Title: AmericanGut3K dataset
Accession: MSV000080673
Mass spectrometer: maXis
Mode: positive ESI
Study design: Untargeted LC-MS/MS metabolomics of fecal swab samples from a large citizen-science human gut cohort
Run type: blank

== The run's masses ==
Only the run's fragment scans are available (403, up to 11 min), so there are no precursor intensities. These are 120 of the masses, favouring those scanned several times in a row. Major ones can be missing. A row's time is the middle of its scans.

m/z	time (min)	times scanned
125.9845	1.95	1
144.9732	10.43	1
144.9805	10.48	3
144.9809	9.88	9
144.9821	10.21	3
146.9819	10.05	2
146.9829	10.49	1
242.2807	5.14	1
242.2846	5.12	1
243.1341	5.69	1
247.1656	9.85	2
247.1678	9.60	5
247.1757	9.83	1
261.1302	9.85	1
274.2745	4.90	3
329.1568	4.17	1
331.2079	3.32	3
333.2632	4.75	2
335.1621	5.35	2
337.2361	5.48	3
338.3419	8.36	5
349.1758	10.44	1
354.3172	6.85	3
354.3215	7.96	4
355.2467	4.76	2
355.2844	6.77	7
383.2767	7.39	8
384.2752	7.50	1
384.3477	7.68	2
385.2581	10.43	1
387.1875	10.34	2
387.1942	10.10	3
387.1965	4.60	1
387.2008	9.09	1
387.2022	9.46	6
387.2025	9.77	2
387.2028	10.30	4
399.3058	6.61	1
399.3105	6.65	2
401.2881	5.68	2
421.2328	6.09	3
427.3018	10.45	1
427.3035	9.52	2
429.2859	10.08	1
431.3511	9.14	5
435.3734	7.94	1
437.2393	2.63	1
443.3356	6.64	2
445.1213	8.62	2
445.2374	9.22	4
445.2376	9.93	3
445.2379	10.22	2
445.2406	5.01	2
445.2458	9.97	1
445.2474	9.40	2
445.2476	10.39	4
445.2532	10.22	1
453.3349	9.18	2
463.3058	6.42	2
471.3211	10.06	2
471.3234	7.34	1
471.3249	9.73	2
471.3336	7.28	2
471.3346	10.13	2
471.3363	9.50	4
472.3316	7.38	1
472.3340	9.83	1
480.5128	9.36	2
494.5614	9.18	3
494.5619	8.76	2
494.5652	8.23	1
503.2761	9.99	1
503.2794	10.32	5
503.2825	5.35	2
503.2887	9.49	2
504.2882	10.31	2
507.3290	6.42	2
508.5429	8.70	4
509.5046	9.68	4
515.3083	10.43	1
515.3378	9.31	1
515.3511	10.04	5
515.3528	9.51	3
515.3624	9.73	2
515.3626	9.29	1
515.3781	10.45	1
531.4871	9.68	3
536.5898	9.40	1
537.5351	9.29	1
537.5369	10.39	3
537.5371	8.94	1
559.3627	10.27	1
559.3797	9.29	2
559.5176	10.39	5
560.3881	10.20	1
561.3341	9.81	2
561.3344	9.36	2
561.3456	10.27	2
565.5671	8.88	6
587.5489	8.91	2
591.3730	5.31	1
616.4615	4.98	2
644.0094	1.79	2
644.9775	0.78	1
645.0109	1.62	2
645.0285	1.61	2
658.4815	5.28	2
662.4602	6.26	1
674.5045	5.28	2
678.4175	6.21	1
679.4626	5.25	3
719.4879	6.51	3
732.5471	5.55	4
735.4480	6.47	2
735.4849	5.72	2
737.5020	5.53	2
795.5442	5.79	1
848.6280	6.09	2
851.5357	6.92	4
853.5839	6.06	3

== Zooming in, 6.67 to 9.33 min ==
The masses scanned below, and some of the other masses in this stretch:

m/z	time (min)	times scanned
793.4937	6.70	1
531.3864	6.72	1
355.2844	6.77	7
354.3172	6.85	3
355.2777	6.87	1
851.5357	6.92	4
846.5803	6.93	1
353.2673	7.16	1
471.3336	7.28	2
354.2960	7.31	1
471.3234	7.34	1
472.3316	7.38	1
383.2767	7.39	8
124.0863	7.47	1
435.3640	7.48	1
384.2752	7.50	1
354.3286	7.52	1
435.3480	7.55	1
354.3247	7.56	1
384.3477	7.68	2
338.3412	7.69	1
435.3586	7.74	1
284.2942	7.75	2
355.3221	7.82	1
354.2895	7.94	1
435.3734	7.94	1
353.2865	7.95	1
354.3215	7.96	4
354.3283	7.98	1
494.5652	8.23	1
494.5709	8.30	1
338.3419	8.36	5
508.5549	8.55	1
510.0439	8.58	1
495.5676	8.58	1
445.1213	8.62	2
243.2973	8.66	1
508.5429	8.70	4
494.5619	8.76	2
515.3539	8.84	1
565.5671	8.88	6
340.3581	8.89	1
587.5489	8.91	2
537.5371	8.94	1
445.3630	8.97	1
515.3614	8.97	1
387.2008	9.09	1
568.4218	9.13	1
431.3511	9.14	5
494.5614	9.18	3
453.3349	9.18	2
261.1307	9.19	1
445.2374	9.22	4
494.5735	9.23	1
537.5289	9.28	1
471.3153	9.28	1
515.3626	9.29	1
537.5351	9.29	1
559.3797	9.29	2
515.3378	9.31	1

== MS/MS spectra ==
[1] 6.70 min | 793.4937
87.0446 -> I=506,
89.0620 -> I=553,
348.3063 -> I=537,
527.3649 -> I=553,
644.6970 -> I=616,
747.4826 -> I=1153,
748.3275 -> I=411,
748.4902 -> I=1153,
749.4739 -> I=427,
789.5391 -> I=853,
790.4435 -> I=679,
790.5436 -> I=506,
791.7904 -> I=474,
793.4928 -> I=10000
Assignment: Ion formula C38H74NaO15+; adduct and structure open. Another ion of the same compound would help confirm this.

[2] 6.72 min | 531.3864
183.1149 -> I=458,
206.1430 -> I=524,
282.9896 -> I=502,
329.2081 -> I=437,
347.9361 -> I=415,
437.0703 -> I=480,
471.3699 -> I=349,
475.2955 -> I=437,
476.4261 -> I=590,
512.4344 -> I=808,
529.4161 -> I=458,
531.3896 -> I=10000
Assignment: Tentative composition C27H56NaO8+. Another ion of the same compound would help confirm this.

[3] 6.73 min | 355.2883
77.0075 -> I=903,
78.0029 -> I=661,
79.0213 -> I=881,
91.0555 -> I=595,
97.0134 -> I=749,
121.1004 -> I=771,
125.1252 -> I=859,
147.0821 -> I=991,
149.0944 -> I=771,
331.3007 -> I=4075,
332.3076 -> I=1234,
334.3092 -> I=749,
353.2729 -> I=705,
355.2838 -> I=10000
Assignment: Fragments with one fitting formula: 121.1004 C9H13+. Formula: undetermined. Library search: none.

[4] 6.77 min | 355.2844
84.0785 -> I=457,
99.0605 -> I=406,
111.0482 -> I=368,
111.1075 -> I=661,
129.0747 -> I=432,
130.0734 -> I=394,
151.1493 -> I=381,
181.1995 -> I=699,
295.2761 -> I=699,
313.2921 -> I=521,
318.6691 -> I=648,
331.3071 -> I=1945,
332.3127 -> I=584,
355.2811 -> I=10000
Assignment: Ion formula C21H39O4+; adduct and structure open. This scan alone may not settle the call.

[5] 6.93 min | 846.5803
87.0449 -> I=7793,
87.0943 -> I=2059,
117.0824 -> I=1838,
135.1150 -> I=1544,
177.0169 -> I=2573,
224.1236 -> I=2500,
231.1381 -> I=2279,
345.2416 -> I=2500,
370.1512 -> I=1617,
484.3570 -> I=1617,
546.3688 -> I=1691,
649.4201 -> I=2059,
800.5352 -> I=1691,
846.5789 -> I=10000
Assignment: Tentative composition C42H85O16+. What was isolated is the M+1 isotope of that ion.

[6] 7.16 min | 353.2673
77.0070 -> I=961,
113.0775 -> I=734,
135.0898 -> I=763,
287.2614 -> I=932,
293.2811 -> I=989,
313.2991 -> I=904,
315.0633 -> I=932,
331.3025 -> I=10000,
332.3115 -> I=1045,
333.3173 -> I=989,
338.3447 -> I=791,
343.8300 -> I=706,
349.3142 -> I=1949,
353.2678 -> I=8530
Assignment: Tentative composition C19H38NaO4+. Another ion of the same compound would help confirm this. Much of the strong signal is not assigned to this ion.

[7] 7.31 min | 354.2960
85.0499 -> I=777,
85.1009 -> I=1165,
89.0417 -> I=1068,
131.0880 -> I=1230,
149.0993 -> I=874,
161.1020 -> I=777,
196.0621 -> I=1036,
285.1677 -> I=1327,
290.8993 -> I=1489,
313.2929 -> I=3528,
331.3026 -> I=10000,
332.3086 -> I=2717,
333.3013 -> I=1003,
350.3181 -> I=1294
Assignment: Fragments with one fitting formula: 85.1009 C6H13+. Formula: undetermined. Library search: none.

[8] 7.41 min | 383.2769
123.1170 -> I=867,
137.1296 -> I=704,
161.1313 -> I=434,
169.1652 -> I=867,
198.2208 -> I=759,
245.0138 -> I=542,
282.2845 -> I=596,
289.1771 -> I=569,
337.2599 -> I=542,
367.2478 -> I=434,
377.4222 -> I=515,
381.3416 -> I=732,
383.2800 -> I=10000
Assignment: Tentative composition C22H39O5+. This scan alone may not settle the call.

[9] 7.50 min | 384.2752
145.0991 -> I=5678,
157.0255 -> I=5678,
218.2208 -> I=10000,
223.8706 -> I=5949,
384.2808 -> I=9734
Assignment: Tentative composition C21H38NO5+.

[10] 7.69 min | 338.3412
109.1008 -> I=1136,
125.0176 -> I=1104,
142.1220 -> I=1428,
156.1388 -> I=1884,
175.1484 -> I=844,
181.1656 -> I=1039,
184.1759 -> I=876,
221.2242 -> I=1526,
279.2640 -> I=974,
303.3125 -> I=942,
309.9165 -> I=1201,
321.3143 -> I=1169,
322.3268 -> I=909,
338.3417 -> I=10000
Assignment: Ion C22H44NO+, likely [M+H]+ of C22H43NO; structure open.

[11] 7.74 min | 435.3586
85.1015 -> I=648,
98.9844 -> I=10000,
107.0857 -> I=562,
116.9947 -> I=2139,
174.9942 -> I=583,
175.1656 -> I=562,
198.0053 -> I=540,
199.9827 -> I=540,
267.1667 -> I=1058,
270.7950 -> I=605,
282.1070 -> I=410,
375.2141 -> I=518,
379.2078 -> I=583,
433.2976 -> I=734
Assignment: Tentatively Tris(2-ethylhexyl)phosphate, CCCCC(CC)COP(=O)(OCC(CC)CCCC)OCC(CC)CCCC (C24H51O4P, [M+H]+). (p = 0.57). Class: Organic phosphoric acids and derivatives. This scan alone may not settle the call.
Assigned peaks:
  85.1015 = C6H13+
  98.9844 = H4O4P+
  107.0857 = C8H11+
Candidates for C24H51O4P [M+H]+, with the chance of each:
  Tris(2-ethylhexyl)phosphate, CCCCC(CC)COP(=O)(OCC(CC)CCCC)OCC(CC)CCCC: 0.57
  didodecyl hydrogen phosphate, CCCCCCCCCCCCOP(=O)(O)OCCCCCCCCCCCC: 0.03
  trioctyl phosphate, CCCCCCCCOP(=O)(OCCCCCCCC)OCCCCCCCC: 0.03
  something else: 0.37

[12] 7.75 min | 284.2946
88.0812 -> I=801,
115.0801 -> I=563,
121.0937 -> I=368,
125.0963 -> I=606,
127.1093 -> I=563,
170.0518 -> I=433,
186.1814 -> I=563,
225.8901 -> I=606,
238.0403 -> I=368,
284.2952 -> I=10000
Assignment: Tentative composition C18H38NO+.

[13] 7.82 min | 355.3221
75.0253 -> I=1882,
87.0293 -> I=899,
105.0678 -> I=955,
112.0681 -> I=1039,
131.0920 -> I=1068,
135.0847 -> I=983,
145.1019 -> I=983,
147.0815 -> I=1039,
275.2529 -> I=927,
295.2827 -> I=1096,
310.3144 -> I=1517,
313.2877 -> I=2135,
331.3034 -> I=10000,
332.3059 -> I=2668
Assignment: Fragments with one fitting formula: 145.1019 C11H13+. Formula: undetermined. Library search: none.

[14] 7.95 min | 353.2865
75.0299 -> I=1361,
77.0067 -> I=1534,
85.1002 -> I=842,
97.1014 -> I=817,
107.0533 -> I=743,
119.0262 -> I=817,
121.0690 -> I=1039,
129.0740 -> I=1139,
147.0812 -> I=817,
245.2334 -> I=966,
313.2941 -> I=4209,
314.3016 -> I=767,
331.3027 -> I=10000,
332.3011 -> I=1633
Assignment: Fragments with one fitting formula: 97.1014 C7H13+, 85.1002 C6H13+. Formula: undetermined. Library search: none.

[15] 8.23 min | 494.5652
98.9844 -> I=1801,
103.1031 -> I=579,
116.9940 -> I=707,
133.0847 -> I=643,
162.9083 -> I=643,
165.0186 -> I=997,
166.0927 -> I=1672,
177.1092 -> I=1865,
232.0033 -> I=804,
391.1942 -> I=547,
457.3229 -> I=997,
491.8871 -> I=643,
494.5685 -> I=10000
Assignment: Tentative composition C34H72N+. This scan alone may not settle the call.

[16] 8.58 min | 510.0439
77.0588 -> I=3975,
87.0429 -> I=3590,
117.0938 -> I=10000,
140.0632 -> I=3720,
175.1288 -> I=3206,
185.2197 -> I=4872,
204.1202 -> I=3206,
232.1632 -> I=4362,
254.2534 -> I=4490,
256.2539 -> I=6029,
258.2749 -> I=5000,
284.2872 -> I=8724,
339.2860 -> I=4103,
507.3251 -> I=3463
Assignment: Fragments with one fitting formula: 87.0429 C4H7O2+, 77.0588 C3H9O2+. Formula: undetermined. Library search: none.

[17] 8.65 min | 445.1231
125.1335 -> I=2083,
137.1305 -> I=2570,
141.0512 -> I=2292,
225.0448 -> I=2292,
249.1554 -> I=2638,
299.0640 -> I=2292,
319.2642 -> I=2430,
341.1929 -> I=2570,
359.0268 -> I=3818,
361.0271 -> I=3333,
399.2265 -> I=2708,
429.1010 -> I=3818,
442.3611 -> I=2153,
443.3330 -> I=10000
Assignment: Likely siloxane background ion. This scan alone may not settle the call. (p = 0.79)

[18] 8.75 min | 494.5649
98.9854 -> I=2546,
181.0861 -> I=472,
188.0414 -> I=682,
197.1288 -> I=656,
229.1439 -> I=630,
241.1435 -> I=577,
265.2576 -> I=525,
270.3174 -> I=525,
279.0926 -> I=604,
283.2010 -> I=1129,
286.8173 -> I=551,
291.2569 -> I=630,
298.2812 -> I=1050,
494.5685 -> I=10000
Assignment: Tentative composition C34H72N+.

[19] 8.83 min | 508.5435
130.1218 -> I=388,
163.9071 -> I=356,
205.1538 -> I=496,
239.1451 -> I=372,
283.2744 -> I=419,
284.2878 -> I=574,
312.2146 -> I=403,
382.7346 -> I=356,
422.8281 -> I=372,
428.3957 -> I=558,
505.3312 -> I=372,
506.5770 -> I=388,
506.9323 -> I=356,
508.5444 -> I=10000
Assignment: Tentative composition C34H70NO+. This scan alone may not settle the call.

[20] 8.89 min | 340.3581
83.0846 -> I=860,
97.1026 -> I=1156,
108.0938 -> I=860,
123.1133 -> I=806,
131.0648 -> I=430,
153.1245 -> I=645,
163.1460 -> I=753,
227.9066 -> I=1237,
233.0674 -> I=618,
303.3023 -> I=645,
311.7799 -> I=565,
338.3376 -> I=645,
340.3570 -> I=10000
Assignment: Ion formula C22H46NO+; adduct and structure open. This scan alone may not settle the call.

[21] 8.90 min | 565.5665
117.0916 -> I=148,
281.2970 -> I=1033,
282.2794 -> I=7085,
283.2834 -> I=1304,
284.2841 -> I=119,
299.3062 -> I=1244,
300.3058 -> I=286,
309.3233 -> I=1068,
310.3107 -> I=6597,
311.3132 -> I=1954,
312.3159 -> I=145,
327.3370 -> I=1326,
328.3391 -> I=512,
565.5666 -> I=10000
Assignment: Likely N-[2-(hexadecanoylamino)ethyl]octadecanamide, CCCCCCCCCCCCCCCCCC(=O)NCCNC(=O)CCCCCCCCCCCCCCC or a close isomer (C36H72N2O2, [M+H]+). (p = 0.74). Class: Fatty Acyls. This scan alone may not settle the call.
Assigned peaks:
  282.2794 = C18H36NO+
  299.3062 = C18H39N2O+
  310.3107 = C20H40NO+
  327.3370 = C20H43N2O+
  565.5666 = precursor

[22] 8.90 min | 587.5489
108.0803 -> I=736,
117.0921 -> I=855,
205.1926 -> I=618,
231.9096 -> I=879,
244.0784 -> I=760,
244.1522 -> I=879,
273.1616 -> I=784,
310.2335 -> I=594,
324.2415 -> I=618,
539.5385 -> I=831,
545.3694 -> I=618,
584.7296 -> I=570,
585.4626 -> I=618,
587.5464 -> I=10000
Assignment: Appears at about the same time as scan 21, and the two masses fit one molecule, C36H72N2O2, as [M+H]+ there and [M+Na]+ here. So this ion is probably C36H72N2NaO2+.

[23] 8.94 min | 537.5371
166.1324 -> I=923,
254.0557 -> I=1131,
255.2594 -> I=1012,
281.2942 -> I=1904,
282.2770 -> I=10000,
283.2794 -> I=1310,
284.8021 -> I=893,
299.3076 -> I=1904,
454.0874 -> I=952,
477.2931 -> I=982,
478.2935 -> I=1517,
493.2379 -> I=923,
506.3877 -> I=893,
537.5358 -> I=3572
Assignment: Ion C34H69N2O2+, likely [M+H]+ of C34H68N2O2; structure open. This scan alone may not settle the call. (p = 0.72).
Assigned peaks:
  281.2942 = C18H37N2+
  282.2770 = C18H36NO+
  537.5358 = precursor
Candidates for C34H68N2O2 [M+H]+, with the chance of each:
  N-[2-(hexadecanoylamino)ethyl]hexadecanamide, CCCCCCCCCCCCCCCC(=O)NCCNC(=O)CCCCCCCCCCCCCCC: 0.21
  2-hexyl-N-[2-(2-hexyldecanoylamino)ethyl]decanamide, CCCCCCCCC(CCCCCC)C(=O)NCCNC(=O)C(CCCCCC)CCCCCCCC: 0.04
  2-[2-(hexadecanoylamino)ethyl]hexadecanamide, CCCCCCCCCCCCCCCC(=O)NCCC(CCCCCCCCCCCCCC)C(N)=O: 0.03
  something else: 0.72

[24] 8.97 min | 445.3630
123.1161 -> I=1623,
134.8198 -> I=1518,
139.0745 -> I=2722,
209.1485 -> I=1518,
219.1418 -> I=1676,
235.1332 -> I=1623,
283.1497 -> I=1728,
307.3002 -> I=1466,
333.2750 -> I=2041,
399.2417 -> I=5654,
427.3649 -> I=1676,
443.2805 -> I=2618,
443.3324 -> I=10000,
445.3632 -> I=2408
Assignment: Fragments with one fitting formula: 123.1161 C9H15+. Formula: undetermined. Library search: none.

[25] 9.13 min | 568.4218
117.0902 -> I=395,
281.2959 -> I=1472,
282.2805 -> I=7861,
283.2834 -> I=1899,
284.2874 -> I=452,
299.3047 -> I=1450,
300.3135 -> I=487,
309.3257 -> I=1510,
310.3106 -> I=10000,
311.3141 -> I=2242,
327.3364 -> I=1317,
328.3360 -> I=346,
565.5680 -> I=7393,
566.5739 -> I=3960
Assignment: Tentative composition C32H58NO7+. This scan alone may not settle the call. Much of the strong signal is not assigned to this ion.

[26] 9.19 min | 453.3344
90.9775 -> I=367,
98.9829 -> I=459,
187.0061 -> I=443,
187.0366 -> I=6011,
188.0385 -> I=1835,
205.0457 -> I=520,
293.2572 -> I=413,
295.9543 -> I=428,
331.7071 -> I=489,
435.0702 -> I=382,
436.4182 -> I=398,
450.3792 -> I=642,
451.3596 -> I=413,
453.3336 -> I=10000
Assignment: Tentative composition C30H45O3+. This scan alone may not settle the call.

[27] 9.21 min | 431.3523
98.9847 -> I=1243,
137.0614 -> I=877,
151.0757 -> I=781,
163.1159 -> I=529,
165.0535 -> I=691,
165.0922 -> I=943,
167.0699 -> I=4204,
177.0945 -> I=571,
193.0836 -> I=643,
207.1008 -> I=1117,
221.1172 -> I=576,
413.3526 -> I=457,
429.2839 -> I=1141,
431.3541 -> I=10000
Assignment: Ion formula C28H47O3+; adduct and structure open. (p = 0.95). Class: Prenol lipids. This scan alone may not settle the call.
Assigned peaks:
  151.0757 = C9H11O2+
  165.0535 = C9H9O3+
  167.0699 = C9H11O3+
  207.1008 = C12H15O3+
  221.1172 = C13H17O3+
  431.3541 = precursor

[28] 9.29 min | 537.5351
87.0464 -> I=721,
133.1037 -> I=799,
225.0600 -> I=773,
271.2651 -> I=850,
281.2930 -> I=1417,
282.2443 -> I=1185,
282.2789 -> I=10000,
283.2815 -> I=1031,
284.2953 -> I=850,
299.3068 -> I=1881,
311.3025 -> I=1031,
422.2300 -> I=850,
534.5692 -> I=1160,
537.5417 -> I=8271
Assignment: Formula candidates: C34H69N2O2+, score 0.19. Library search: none.

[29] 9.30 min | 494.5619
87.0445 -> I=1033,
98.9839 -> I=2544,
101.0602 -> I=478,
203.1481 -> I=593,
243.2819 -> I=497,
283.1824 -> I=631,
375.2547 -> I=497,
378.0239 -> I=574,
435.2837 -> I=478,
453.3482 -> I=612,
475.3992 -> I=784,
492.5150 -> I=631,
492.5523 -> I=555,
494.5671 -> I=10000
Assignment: Fragments with one fitting formula: 101.0602 C5H9O2+, 87.0445 C4H7O2+. Formula: undetermined. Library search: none.

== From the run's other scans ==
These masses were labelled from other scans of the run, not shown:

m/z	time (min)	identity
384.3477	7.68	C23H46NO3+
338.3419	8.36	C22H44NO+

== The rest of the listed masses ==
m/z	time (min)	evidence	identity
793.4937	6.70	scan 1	probably C38H74NaO15+
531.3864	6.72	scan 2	tentatively C27H56NaO8+
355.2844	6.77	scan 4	probably C21H39O4+
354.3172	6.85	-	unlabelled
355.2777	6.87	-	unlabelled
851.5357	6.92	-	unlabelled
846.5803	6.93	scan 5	perhaps an isotope peak of C42H85O16+
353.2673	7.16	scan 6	tentatively C19H38NaO4+ (the spectrum may be mixed)
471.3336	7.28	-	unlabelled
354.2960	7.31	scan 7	unlabelled
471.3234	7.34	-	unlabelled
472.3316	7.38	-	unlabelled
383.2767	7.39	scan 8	tentatively C22H39O5+
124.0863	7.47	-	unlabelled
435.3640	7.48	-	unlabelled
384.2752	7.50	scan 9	tentatively C21H38NO5+
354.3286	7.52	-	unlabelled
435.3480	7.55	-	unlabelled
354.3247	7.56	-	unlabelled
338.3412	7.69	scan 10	probably C22H43NO [M+H]+
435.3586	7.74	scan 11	tentatively Tris(2-ethylhexyl)phosphate, C24H51O4P [M+H]+, usually a lab contaminant
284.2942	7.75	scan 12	tentatively C18H38NO+
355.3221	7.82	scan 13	unlabelled
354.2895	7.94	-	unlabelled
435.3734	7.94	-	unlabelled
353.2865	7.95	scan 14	unlabelled
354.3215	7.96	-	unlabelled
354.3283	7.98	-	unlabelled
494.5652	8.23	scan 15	tentatively C34H72N+
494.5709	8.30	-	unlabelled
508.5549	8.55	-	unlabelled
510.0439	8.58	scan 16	unlabelled
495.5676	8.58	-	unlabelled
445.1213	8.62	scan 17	probably a siloxane background ion
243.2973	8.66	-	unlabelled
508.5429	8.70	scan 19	tentatively C34H70NO+
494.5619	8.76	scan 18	tentatively C34H72N+
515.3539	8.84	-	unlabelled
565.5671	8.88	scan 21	likely N-[2-(hexadecanoylamino)ethyl]octadecanamide or an isomer, C36H72N2O2 [M+H]+, usually a lab contaminant
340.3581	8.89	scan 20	probably C22H46NO+
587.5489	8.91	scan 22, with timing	probably [M+Na]+ of the molecule that gives 565.5671 (likely N-[2-(hexadecanoylamino)ethyl]octadecanamide or an isomer), usually a lab contaminant
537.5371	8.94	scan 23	probably C34H68N2O2 [M+H]+
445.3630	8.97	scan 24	unlabelled
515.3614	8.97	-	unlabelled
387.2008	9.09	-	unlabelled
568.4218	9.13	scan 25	tentatively C32H58NO7+ (the spectrum may be mixed)
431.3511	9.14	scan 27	probably C28H47O3+
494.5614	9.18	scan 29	unlabelled
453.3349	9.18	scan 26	tentatively C30H45O3+
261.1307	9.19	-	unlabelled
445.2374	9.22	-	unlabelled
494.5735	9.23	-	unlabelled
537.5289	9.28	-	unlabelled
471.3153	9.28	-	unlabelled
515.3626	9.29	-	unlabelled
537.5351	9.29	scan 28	unlabelled
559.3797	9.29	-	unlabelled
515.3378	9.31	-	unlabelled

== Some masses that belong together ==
- At 8.88 min, 2 masses probably come from one molecule, likely N-[2-(hexadecanoylamino)ethyl]octadecanamide or an isomer (C36H72N2O2), usually a lab contaminant: 565.5671 [M+H]+ and 587.5489 [M+Na]+.